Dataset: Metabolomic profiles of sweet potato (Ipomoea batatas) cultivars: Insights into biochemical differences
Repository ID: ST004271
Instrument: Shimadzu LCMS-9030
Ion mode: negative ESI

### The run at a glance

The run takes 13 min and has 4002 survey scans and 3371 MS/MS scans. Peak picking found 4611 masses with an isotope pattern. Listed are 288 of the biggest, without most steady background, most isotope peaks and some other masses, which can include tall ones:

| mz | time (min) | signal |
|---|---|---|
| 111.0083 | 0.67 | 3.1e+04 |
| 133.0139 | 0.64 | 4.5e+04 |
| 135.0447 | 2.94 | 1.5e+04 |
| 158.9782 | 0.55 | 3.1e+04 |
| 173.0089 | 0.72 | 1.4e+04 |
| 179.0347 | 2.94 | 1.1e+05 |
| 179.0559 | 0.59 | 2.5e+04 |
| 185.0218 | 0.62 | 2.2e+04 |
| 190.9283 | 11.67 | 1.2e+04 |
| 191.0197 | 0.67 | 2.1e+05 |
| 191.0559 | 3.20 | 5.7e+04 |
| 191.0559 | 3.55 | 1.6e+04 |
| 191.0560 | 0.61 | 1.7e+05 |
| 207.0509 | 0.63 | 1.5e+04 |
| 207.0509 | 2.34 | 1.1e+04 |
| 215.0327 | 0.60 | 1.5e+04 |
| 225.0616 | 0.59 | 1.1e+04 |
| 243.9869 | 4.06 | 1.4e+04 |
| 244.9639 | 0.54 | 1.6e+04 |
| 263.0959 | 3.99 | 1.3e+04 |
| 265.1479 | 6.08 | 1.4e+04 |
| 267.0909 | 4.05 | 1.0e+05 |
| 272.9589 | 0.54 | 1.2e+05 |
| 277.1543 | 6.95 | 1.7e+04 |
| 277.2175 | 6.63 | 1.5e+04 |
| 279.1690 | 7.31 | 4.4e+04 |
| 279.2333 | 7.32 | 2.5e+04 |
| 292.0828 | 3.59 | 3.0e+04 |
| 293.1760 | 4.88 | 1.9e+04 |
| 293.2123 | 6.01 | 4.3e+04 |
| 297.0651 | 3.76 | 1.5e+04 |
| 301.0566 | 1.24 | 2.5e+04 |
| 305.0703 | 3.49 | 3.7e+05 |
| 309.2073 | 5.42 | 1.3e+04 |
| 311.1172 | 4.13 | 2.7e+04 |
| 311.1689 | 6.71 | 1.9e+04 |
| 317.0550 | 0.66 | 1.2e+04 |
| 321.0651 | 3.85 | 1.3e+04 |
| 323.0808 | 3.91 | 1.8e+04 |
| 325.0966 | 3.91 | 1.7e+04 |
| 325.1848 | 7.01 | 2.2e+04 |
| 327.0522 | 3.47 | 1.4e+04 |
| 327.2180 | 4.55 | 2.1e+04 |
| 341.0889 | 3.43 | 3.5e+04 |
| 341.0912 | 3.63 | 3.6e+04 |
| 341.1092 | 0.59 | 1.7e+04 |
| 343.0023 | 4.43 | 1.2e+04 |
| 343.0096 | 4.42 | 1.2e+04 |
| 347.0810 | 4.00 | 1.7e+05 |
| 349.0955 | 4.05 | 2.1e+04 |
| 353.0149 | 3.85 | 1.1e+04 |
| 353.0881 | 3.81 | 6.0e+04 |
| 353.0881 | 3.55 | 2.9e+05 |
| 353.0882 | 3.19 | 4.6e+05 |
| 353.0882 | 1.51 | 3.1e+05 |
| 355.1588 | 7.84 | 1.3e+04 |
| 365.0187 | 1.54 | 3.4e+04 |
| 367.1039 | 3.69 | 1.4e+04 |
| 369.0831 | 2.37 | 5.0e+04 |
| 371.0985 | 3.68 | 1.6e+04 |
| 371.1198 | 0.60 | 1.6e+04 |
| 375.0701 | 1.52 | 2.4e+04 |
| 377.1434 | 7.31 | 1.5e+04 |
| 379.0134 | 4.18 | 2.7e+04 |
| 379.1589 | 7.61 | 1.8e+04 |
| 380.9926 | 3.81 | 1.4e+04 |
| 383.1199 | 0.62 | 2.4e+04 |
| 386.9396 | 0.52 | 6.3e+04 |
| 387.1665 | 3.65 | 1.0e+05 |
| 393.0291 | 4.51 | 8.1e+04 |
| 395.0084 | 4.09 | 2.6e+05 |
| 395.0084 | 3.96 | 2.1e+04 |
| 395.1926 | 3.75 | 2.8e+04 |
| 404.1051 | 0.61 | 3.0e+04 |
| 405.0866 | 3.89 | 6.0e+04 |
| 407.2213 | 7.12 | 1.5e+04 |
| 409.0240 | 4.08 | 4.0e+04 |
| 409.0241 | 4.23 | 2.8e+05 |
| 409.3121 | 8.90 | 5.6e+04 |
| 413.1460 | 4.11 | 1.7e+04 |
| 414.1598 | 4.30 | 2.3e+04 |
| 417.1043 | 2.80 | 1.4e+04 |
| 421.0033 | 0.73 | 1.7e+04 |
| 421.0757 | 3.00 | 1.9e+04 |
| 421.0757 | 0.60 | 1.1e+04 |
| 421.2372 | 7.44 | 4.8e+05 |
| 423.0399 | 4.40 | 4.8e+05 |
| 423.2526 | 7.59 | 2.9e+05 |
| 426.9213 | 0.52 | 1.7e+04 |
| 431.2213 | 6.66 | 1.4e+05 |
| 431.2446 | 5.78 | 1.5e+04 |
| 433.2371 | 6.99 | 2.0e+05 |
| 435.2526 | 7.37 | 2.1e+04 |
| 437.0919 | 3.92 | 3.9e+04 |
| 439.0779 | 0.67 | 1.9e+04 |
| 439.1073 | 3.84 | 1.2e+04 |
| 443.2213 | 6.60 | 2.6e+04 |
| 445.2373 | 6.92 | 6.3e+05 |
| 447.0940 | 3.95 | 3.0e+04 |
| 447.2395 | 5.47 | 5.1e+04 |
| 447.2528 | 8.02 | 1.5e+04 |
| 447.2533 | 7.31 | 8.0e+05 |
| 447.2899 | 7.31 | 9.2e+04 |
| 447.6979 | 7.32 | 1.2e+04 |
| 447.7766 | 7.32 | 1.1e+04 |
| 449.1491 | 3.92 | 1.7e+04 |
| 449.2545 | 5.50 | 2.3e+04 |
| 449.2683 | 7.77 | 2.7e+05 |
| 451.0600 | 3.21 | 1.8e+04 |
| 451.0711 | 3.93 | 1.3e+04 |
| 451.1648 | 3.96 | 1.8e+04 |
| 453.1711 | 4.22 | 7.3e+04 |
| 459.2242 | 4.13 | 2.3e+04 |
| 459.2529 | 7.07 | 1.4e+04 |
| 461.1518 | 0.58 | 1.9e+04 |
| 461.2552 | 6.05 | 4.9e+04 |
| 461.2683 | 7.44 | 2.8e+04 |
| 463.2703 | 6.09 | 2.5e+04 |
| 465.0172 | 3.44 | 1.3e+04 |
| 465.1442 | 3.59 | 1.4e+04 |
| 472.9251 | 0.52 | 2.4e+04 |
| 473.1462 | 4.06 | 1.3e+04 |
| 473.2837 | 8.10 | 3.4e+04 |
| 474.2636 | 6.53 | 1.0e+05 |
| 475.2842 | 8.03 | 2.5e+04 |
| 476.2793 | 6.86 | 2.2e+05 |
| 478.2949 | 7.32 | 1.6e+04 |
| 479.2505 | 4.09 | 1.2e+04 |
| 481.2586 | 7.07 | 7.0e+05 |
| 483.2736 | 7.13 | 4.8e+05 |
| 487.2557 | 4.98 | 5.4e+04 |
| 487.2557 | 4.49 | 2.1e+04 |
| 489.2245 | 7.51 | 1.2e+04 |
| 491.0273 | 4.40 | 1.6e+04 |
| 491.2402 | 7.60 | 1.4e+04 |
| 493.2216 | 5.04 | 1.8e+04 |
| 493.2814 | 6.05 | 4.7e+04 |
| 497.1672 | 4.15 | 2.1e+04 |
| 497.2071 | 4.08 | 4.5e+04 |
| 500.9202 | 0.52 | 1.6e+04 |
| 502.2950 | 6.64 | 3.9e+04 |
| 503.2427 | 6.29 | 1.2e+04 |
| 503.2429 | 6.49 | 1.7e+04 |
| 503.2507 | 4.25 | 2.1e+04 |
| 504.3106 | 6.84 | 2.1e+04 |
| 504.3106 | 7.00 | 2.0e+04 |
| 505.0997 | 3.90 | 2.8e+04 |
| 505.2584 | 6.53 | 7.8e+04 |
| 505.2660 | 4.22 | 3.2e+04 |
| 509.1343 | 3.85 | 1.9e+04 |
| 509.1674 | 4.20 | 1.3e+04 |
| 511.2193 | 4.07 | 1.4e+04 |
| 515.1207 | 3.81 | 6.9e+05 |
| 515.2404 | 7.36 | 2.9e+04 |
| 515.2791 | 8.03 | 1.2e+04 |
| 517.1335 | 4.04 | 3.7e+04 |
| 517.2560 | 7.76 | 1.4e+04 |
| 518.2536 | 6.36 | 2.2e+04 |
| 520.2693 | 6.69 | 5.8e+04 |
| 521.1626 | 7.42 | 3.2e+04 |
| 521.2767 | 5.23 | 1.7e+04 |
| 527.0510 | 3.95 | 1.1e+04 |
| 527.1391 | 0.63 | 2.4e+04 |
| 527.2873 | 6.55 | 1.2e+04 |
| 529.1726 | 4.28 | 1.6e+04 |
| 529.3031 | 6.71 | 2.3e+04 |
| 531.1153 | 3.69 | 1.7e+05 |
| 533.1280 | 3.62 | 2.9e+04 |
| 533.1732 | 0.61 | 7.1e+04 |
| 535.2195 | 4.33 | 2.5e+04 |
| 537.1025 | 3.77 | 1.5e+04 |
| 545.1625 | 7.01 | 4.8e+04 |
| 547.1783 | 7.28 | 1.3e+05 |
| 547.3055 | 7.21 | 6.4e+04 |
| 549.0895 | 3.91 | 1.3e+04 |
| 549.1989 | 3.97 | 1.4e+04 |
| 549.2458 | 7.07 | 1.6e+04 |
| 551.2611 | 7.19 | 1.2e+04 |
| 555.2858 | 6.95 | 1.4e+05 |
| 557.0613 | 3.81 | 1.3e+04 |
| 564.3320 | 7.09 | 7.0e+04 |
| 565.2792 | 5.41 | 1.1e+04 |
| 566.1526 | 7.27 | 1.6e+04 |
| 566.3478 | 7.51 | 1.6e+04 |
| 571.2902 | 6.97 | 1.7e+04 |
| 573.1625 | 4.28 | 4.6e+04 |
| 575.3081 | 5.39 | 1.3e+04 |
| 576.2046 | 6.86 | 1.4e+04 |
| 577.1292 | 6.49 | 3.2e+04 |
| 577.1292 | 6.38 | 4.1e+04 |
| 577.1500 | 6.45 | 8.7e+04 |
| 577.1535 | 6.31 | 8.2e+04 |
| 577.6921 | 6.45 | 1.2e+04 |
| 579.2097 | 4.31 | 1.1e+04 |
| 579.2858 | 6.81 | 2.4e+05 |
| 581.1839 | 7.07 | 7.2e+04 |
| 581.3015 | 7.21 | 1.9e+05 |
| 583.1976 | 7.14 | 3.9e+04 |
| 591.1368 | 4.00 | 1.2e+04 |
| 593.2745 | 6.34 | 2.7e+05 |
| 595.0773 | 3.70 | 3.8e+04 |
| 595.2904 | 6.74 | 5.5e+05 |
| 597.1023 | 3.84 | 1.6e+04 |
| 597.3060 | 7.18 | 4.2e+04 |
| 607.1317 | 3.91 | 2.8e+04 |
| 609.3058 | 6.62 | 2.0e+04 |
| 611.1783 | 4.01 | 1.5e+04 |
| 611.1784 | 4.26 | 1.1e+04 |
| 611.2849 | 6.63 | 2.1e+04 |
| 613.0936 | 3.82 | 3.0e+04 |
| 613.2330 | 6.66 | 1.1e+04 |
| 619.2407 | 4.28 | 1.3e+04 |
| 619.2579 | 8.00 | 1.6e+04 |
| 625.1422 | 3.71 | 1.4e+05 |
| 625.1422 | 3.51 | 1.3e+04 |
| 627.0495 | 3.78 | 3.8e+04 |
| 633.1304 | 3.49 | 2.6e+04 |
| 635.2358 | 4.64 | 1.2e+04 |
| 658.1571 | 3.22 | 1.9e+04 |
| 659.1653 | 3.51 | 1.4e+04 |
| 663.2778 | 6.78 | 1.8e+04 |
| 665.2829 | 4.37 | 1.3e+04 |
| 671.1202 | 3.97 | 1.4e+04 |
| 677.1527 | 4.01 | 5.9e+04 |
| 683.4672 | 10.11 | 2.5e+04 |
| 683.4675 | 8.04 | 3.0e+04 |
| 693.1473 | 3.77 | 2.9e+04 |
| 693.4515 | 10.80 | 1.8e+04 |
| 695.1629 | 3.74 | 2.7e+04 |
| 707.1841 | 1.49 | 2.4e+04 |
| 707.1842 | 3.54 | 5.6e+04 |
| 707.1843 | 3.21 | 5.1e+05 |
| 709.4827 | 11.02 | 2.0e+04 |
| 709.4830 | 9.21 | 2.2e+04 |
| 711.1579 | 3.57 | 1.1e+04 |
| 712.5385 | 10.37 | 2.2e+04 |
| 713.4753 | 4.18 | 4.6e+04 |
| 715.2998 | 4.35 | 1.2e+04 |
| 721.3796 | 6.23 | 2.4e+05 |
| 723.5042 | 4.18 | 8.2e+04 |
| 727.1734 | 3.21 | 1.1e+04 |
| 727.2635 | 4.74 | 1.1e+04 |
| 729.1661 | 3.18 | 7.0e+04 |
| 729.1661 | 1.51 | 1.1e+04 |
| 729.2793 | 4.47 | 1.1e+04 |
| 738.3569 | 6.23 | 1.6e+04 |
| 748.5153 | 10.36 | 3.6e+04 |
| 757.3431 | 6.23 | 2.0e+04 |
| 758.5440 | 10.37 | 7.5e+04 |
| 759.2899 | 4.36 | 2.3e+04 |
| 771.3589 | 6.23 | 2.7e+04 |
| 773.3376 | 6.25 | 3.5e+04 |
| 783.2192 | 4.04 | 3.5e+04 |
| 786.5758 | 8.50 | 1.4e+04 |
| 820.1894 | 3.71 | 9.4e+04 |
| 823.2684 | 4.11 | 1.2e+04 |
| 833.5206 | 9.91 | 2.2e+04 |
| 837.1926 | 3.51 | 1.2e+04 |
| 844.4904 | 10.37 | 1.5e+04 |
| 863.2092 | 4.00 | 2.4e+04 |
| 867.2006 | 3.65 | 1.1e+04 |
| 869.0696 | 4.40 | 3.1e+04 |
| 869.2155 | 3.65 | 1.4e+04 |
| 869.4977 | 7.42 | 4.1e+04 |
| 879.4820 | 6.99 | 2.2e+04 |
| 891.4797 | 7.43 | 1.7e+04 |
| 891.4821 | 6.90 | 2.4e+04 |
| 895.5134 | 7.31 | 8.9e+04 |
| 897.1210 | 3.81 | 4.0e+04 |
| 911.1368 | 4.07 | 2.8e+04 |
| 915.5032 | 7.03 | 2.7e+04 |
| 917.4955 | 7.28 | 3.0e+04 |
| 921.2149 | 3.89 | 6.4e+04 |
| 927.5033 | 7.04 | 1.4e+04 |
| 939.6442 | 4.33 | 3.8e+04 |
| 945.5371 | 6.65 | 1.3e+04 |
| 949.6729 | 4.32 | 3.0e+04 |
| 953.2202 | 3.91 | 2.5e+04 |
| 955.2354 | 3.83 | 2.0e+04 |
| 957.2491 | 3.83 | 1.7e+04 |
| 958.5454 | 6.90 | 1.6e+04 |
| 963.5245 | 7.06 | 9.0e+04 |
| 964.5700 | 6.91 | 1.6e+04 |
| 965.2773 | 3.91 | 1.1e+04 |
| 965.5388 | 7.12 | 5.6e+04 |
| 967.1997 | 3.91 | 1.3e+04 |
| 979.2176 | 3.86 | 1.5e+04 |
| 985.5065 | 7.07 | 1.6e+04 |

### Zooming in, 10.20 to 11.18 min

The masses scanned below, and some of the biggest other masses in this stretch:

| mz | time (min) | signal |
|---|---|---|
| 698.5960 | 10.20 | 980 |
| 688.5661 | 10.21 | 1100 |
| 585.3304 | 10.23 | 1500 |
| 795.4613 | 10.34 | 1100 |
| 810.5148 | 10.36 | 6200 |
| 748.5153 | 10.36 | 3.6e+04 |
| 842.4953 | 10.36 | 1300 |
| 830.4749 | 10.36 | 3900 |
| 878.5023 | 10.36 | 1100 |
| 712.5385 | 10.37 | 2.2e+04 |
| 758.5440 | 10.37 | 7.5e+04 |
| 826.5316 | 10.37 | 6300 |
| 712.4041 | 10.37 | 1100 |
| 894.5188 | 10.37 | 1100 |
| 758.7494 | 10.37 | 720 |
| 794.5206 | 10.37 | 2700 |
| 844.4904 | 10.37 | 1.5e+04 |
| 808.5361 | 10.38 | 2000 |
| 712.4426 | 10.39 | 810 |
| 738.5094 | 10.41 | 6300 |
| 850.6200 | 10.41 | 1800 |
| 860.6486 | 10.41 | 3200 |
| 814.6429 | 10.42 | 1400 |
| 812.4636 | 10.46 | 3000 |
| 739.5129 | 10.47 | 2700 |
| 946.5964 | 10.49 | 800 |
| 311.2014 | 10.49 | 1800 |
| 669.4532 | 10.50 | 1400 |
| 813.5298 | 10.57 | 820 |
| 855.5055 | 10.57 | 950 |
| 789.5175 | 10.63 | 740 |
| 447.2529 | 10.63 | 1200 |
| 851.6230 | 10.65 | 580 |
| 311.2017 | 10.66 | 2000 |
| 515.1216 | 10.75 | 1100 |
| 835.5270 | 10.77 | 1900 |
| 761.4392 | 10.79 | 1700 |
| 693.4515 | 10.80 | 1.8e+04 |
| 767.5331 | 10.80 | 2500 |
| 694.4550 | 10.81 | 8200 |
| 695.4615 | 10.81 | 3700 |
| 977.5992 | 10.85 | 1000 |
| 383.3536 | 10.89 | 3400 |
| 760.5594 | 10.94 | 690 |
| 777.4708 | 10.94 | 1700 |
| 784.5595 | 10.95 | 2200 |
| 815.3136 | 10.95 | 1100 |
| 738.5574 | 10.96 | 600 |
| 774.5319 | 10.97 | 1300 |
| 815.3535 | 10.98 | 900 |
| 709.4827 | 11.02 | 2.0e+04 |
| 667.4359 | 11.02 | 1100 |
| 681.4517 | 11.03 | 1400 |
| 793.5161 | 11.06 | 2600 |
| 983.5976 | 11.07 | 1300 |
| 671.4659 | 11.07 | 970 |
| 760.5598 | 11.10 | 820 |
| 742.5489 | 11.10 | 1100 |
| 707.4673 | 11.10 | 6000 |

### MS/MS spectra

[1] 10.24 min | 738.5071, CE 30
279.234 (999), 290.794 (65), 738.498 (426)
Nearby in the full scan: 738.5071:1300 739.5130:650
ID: Ion C41H73NO8P-, likely [M-H]- of C41H74NO8P; structure open. This scan alone may not settle the call.
Candidates for C41H74NO8P [M-H]-, with the chance of each:
LNAPE 18:2/N-18:2, CCCCCC=CCC=CCCCCCCCC(=O)NCCOP(=O)(O)OCC(O)COC(=O)CCCCCCCC=CCC=CCCCCC, p=0.27
not listed, p=0.73
Peaks:
m/z 279.234 C18H31O2-

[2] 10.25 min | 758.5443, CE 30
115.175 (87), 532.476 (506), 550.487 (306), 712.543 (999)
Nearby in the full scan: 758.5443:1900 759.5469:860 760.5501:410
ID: The ion is C41H76NO11-. This ion alone may not settle the call.

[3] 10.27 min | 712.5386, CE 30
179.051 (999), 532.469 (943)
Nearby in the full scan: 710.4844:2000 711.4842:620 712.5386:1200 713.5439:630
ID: Comes out with scan 2, and together they fit one molecule, C40H75NO9, as [M+HCOO]- there and [M-H]- here. The ion is then C40H74NO9-.

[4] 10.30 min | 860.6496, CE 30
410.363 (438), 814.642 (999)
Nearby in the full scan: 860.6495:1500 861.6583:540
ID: The ion is C47H90NO12-. Likely class: Sphingolipids.
Peaks:
m/z 814.642 C46H88NO10- (loss of CH2O2)
m/z 410.363 C25H48NO3-

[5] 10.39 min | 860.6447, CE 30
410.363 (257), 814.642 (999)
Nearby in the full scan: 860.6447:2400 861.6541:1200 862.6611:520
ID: The ion is C47H90NO12-. Likely class: Sphingolipids.
Peaks:
m/z 814.642 C46H88NO10- (loss of CH2O2)
m/z 410.363 C25H48NO3-

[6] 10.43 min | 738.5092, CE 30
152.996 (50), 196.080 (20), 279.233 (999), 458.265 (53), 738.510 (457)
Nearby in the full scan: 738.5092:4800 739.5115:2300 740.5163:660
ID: Ion C41H73NO8P-, likely [M-H]- of C41H74NO8P; structure open. Likely class: Glycerophospholipids.
Peaks:
m/z 738.510 precursor
m/z 458.265 C23H41NO6P-
m/z 279.233 C18H31O2-
m/z 152.996 C3H6O5P-

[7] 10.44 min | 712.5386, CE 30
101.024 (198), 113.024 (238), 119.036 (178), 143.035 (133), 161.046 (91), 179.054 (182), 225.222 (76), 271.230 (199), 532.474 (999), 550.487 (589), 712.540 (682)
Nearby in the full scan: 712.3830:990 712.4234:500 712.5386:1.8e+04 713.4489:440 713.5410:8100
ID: Appears at about the same time as scan 2, and the two masses fit one molecule, C40H75NO9, as [M+HCOO]- there and [M-H]- here. A weak lead: HexCer 34:2;O3, C40H75NO9, [M-H]-.
Peaks:
m/z 712.540 precursor
m/z 532.474 C34H62NO3-
m/z 271.230 C19H29N-•
m/z 225.222 C15H29O-
m/z 161.046 C6H9O5-
m/z 143.035 C6H7O4-
m/z 119.036 C4H7O4-
m/z 113.024 C5H5O3-
m/z 101.024 C4H5O3-

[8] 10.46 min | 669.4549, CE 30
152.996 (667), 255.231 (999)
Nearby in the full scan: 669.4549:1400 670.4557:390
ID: The ion is C37H66O8P-. This scan alone may not settle the call.

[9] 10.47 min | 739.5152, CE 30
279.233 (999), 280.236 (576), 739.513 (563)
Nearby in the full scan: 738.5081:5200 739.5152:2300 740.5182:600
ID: Tentatively CCCC=CCC=CCCCCCCCC(=O)NCCOP(=O)(O)OCC(O)COC(=O)CCCCCCCCCC=CCC=CCCCCC or a related isomer (C41H74NO8P, [M-H]-). Likely class: Glycerophospholipids. What was isolated is the M+1 isotope of that ion.

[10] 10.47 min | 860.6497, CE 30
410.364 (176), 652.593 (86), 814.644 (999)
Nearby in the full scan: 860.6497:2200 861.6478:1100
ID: The ion is C47H90NO12-. Likely class: Sphingolipids.
Peaks:
m/z 814.644 C46H88NO10- (loss of CH2O2)
m/z 410.364 C25H48NO3-

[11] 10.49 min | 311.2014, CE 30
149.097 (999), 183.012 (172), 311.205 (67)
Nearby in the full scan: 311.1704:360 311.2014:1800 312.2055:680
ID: Ion C21H27O2-, likely [M-H]- of C21H28O2; structure open.
Candidates for C21H28O2 [M-H]-, with the chance of each:
2-[(3,5-diethyl-2-hydroxyphenyl)methyl]-4,6-diethylphenol, CCc1cc(CC)c(O)c(Cc2cc(CC)cc(CC)c2O)c1, p=0.10
Cc1cc(Cc2cc(C)c(C(C)C)cc2O)c(O)cc1C(C)C, p=0.07
2-tert-butyl-6-[(3-tert-butyl-2-hydroxyphenyl)methyl]phenol, CC(C)(C)c1cccc(Cc2cccc(C(C)(C)C)c2O)c1O, p=0.06
4-tert-butyl-2-[(5-tert-butyl-2-hydroxyphenyl)methyl]phenol, CC(C)(C)c1ccc(O)c(Cc2cc(C(C)(C)C)ccc2O)c1, p=0.06
not listed, p=0.71
Peaks:
m/z 311.205 precursor
m/z 149.097 C10H13O-

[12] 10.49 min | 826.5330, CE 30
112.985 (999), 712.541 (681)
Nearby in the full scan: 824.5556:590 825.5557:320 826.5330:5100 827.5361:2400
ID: Appears at about the same time as scan 7, and the two masses fit one molecule, C40H75NO9, as [M-H]- there and [M+CF3COO]- here. Without that clue: The ion is C42H77NNaO13-. This ion alone may not settle the call.
Peaks:
m/z 112.985 C2H2NaO4-

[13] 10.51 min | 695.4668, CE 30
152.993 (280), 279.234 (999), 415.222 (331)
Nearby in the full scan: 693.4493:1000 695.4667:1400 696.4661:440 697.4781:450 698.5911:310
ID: The ion is C39H68O8P-. This scan alone may not settle the call.

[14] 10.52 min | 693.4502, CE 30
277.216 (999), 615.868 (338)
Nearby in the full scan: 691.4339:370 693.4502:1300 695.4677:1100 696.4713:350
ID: Likely the lipid PA 34:2 (C37H69O8P, [M+Na-2H]-). This ion alone may not settle the call.

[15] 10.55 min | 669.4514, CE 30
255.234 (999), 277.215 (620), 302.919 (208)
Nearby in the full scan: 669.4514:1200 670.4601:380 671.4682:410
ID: Ion C37H66O8P-, likely [M-H]- of C37H67O8P; structure open. This scan alone may not settle the call.
Peaks:
m/z 255.234 C16H31O2-

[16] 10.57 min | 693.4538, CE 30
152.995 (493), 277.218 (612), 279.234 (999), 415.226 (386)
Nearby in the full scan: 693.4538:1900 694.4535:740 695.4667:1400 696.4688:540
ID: The ion is C39H66O8P-. This scan alone may not settle the call.
Peaks:
m/z 415.226 C21H36O6P-
m/z 277.218 C18H29O2-
m/z 152.995 C3H6O5P-

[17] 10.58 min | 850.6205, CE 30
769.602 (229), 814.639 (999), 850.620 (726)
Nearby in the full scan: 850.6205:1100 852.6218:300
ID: This mass peaks at the same time as that of scan 4, and the two masses fit one molecule, C46H89NO10, as [M+HCOO]- there and [M+Cl]- here. A weak lead: HexCer 40:1;O4, C46H89NO10, [M+Cl]-. This ion alone may not settle the call.
Peaks:
m/z 850.620 precursor
m/z 814.639 C46H88NO10- (loss of HCl)

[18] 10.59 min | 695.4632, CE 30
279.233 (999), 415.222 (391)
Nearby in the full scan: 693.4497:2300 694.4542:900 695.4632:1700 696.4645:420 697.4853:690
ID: The ion is C39H68O8P-. Likely class: Glycerophospholipids.
Peaks:
m/z 279.233 C18H31O2-

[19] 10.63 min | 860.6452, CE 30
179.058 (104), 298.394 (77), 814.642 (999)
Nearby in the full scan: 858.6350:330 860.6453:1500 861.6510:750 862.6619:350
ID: Comes out with scan 17, and the two masses fit one molecule, C46H89NO10, as [M+Cl]- there and [M+HCOO]- here. That would make the ion C47H90NO12-.
Peaks:
m/z 814.642 C46H88NO10- (loss of CH2O2)
m/z 179.058 C9H9NO3-•

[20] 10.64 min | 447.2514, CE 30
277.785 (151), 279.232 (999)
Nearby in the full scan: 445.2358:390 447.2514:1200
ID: Tentatively CCCCCC=CCC=CCCCCCCCC(=O)OCC(O)COP(=O)(O)OC or a related isomer (C22H41O7P, [M-H]-). Likely class: Glycerophospholipids. This scan alone may not settle the call.
Peaks:
m/z 279.232 C18H31O2-

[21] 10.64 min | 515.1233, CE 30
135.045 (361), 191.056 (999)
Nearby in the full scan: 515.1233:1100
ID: Likely Isochlorogenic acid A, O=C(C=Cc1ccc(O)c(O)c1)OC1CC(O)(C(=O)O)CC(OC(=O)C=Cc2ccc(O)c(O)c2)C1O or a close isomer (C25H24O12, [M-H]-). This scan alone may not settle the call.
Candidates for C25H24O12 [M-H]-, with the chance of each:
Isochlorogenic acid A, O=C(C=Cc1ccc(O)c(O)c1)OC1CC(O)(C(=O)O)CC(OC(=O)C=Cc2ccc(O)c(O)c2)C1O, p=0.29
3,4-di-O-caffeoylquinic acid, O=C(C=Cc1ccc(O)c(O)c1)OC1CC(O)(C(=O)O)CC(O)C1OC(=O)C=Cc1ccc(O)c(O)c1, p=0.18
Cynarin, O=C(C=Cc1ccc(O)c(O)c1)OC1CC(OC(=O)C=Cc2ccc(O)c(O)c2)(C(=O)O)CC(O)C1O, p=0.15
1,4-Dicaffeoylquinic acid, O=C(C=Cc1ccc(O)c(O)c1)OC1C(O)CC(OC(=O)C=Cc2ccc(O)c(O)c2)(C(=O)O)CC1O, p=0.08
O=C(C=Cc1ccc(O)c(O)c1)OC1CC(OC(=O)C=Cc2ccc(O)c(O)c2)C(O)C(O)(C(=O)O)C1, p=0.05
not listed, p=0.25
Peaks:
m/z 191.056 C7H11O6-
m/z 135.045 C8H7O2-

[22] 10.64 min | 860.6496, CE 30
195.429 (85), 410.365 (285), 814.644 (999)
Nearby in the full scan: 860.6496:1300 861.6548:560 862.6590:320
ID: Appears at about the same time as scan 17, and the two masses fit one molecule, C46H89NO10, as [M+Cl]- there and [M+HCOO]- here. So this ion is probably C47H90NO12-.
Peaks:
m/z 814.644 C46H88NO10- (loss of CH2O2)
m/z 410.365 C25H48NO3-

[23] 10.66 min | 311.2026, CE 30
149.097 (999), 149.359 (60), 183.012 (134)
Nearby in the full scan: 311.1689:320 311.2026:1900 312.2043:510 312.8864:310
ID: Ion C21H27O2-, likely [M-H]- of C21H28O2; structure open.
Candidates for C21H28O2 [M-H]-, with the chance of each:
2-[(3,5-diethyl-2-hydroxyphenyl)methyl]-4,6-diethylphenol, CCc1cc(CC)c(O)c(Cc2cc(CC)cc(CC)c2O)c1, p=0.10
Cc1cc(Cc2cc(C)c(C(C)C)cc2O)c(O)cc1C(C)C, p=0.07
2-tert-butyl-6-[(3-tert-butyl-2-hydroxyphenyl)methyl]phenol, CC(C)(C)c1cccc(Cc2cccc(C(C)(C)C)c2O)c1O, p=0.06
4-tert-butyl-2-[(5-tert-butyl-2-hydroxyphenyl)methyl]phenol, CC(C)(C)c1ccc(O)c(Cc2cc(C(C)(C)C)ccc2O)c1, p=0.06
not listed, p=0.71
Peaks:
m/z 149.097 C10H13O-

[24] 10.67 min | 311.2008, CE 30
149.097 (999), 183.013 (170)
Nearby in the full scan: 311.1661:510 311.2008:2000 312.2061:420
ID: Ion C21H27O2-, likely [M-H]- of C21H28O2; structure open.
Candidates for C21H28O2 [M-H]-, with the chance of each:
2-[(3,5-diethyl-2-hydroxyphenyl)methyl]-4,6-diethylphenol, CCc1cc(CC)c(O)c(Cc2cc(CC)cc(CC)c2O)c1, p=0.10
Cc1cc(Cc2cc(C)c(C(C)C)cc2O)c(O)cc1C(C)C, p=0.07
2-tert-butyl-6-[(3-tert-butyl-2-hydroxyphenyl)methyl]phenol, CC(C)(C)c1cccc(Cc2cccc(C(C)(C)C)c2O)c1O, p=0.06
4-tert-butyl-2-[(5-tert-butyl-2-hydroxyphenyl)methyl]phenol, CC(C)(C)c1ccc(O)c(Cc2cc(C(C)(C)C)ccc2O)c1, p=0.06
not listed, p=0.71
Peaks:
m/z 149.097 C10H13O-

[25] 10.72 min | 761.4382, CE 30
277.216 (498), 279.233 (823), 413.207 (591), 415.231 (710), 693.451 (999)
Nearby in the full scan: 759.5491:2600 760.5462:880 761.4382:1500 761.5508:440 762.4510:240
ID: Likely the lipid PA 36:5 (C39H67O8P, [M-H+HCOONa]-). This ion alone may not settle the call.
Peaks:
m/z 693.451 C39H66O8P- (loss of CHNaO2)
m/z 413.207 C19H35NaO6P-
m/z 279.233 C18H31O2-

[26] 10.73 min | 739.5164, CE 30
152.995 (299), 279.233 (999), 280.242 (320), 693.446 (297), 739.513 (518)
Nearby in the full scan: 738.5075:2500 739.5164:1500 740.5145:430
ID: Likely the lipid PE 36:4 (C41H74NO8P, [M-H]-). What was isolated is the M+1 isotope of that ion.

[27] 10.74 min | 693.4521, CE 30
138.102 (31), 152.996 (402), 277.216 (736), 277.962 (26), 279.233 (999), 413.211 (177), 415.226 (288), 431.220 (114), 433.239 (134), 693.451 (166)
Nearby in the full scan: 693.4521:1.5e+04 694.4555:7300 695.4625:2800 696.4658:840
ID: Elutes with scan 25, and together they fit one molecule, C39H67O8P, as [M-H+HCOONa]- there and [M-H]- here. PA 18:2_18:3, C39H67O8P, [M-H]-; phosphatidic acid by its class-specific fragments.
Peaks:
m/z 693.451 precursor
m/z 431.220 C21H36O7P-
m/z 415.226 C21H36O6P-
m/z 413.211 C21H34O6P-
m/z 279.233 C18H31O2-
m/z 277.216 C18H29O2-
m/z 152.996 C3H6O5P-

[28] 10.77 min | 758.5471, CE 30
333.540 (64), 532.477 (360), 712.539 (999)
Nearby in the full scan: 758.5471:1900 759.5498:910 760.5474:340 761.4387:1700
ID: This mass peaks at the same time as that of scan 7, and the two masses fit one molecule, C40H75NO9, as [M-H]- there and [M+HCOO]- here. That would make the ion C41H76NO11-.
Peaks:
m/z 712.539 C40H74NO9- (loss of CH2O2)

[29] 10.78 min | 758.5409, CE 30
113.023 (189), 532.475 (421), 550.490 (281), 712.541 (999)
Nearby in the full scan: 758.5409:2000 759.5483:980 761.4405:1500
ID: This mass peaks at the same time as that of scan 7, and together they fit one molecule, C40H75NO9, as [M-H]- there and [M+HCOO]- here. So this ion is probably C41H76NO11-.

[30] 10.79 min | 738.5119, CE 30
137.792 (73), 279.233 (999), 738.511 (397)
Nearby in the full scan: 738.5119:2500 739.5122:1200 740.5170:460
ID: Likely the lipid PE 36:4 (C41H74NO8P, [M-H]-). This scan alone may not settle the call.
Peaks:
m/z 738.511 precursor
m/z 279.233 C18H31O2-

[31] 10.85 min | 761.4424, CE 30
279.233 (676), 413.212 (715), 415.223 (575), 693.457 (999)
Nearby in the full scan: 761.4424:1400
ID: Tentative composition C42H66O10P-.
Peaks:
m/z 415.223 C21H36O6P-
m/z 413.212 C28H29O3-
m/z 279.233 C18H31O2-

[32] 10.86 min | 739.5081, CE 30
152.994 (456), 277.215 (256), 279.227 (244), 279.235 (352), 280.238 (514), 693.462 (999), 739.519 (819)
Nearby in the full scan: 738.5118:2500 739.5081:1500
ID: Tentative composition C41H73NO8P-. What was isolated is the M+1 isotope of that ion.

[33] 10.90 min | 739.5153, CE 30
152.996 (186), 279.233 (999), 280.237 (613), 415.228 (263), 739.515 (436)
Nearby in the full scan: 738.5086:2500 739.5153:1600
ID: Likely the lipid PE 36:4 (C41H74NO8P, [M-H]-). What was isolated is the M+1 isotope of that ion.

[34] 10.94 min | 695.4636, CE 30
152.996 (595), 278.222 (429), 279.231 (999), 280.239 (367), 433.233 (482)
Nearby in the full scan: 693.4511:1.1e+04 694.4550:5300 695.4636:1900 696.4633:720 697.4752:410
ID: [M-H]- of PA 18:2_18:2, C39H69O8P (rule-based lipid annotation).
Peaks:
m/z 279.231 C18H31O2-
m/z 152.996 C3H6O5P-

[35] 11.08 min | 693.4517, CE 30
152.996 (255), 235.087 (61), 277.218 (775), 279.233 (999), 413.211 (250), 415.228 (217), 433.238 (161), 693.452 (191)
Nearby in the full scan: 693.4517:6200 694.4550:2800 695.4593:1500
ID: This mass peaks at the same time as that of scan 25, and the two masses fit one molecule, C39H67O8P, as [M-H+HCOONa]- there and [M-H]- here. Lipid: PA 18:2_18:3 (C39H67O8P, [M-H]-). Chain lengths come from the fragments; sn-positions and double-bond positions are open.
Peaks:
m/z 693.452 precursor
m/z 433.238 C21H38O7P-
m/z 413.211 C21H34O6P-
m/z 279.233 C18H31O2-
m/z 277.218 C18H29O2-
m/z 152.996 C3H6O5P-

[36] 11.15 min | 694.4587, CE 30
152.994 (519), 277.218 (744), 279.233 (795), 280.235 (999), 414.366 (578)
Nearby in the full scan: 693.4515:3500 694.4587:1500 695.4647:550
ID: The ion is C39H66O8P-. What was isolated is the M+1 isotope of that ion.

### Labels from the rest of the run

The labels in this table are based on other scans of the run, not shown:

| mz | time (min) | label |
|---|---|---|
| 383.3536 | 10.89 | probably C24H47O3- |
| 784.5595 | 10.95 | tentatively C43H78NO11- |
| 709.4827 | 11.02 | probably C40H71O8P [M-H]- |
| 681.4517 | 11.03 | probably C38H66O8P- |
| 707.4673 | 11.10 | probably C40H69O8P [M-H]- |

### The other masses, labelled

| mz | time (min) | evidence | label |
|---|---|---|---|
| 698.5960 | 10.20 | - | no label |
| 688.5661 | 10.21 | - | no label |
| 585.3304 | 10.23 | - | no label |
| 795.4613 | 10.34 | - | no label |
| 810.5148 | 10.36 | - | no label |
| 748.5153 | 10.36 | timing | probably [M+Cl]- of the molecule that gives 712.5385 (tentatively HexCer 34:2;O3) |
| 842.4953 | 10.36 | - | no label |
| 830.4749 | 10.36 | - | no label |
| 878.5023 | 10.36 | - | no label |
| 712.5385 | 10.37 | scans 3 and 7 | tentatively HexCer 34:2;O3, C40H75NO9 [M-H]- |
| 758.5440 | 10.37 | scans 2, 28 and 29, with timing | probably [M+HCOO]- of the molecule that gives 712.5385 (tentatively HexCer 34:2;O3) |
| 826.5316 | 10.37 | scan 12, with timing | probably C42H77NNaO13-, though it may just be [M+CF3COO]- of the molecule that gives 712.5385 (tentatively HexCer 34:2;O3) |
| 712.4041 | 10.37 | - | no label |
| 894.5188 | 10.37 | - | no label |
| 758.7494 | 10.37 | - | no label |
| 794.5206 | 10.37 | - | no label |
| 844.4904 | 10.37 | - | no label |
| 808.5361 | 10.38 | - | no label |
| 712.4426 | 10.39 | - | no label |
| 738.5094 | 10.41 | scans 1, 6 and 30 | likely PE 36:4, C41H74NO8P [M-H]- |
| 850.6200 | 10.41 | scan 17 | tentatively HexCer 40:1;O4, C46H89NO10 [M+Cl]- |
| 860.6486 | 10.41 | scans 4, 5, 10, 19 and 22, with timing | probably [M+HCOO]- of the molecule that gives 850.6200 (tentatively HexCer 40:1;O4) |
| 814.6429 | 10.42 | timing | probably [M-H]- of the molecule that gives 850.6200 (tentatively HexCer 40:1;O4) |
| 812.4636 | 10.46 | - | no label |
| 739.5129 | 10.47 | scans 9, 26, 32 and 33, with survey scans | probably an isotope peak of 738.5094 |
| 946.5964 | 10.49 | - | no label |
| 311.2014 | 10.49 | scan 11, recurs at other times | probably C21H28O2 [M-H]- (perhaps background, or a peak's tail) |
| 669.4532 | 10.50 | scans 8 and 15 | probably C37H67O8P [M-H]- |
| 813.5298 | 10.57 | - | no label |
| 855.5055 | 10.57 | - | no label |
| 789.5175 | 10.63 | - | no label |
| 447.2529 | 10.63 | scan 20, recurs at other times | tentatively CCCCCC=CCC=CCCCCCCCC(=O)OCC(O)COP(=O)(O)OC or an isomer, C22H41O7P [M-H]- (perhaps background, or a peak's tail) |
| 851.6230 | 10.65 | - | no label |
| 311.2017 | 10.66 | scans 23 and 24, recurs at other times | probably C21H28O2 [M-H]- (perhaps background, or a peak's tail) |
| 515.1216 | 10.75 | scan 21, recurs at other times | likely Isochlorogenic acid A or an isomer, C25H24O12 [M-H]- (perhaps background, or a peak's tail) |
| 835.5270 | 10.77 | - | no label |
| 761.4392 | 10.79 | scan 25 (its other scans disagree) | likely PA 36:5, C39H67O8P [M-H+HCOONa]- |
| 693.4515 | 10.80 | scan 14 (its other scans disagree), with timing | likely PA 34:2, C37H69O8P [M+Na-2H]-, though it may just be [M-H]- of the molecule that gives 761.4392 (likely PA 36:5) |
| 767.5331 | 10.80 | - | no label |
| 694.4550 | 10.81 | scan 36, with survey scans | probably an isotope peak of 693.4515 |
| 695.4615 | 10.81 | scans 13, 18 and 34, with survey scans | probably an isotope peak of 693.4515, and not the ion that its scan alone suggests |
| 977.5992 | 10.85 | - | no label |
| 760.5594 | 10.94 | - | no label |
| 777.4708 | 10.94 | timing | probably [M-H+HCOONa]- of the molecule that gives 709.4827 (C40H71O8P) |
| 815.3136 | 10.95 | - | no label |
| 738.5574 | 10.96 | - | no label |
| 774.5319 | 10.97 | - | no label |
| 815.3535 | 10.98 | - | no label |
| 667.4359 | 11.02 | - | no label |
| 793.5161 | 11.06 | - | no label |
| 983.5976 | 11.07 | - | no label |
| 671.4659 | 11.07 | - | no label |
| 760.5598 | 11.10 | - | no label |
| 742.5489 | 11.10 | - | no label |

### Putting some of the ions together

- At 10.37 min, 3 masses probably come from one molecule, tentatively HexCer 34:2;O3 (C40H75NO9): 712.5385 [M-H]-, 758.5440 [M+HCOO]- and 748.5153 [M+Cl]-.
- At 10.41 min, 3 masses probably come from one molecule, tentatively HexCer 40:1;O4 (C46H89NO10): 850.6200 [M+Cl]-, 814.6429 [M-H]- and 860.6486 [M+HCOO]-.
- At 11.02 min, 2 masses probably come from one molecule, C40H71O8P: 709.4827 [M-H]- and 777.4708 [M-H+HCOONa]-.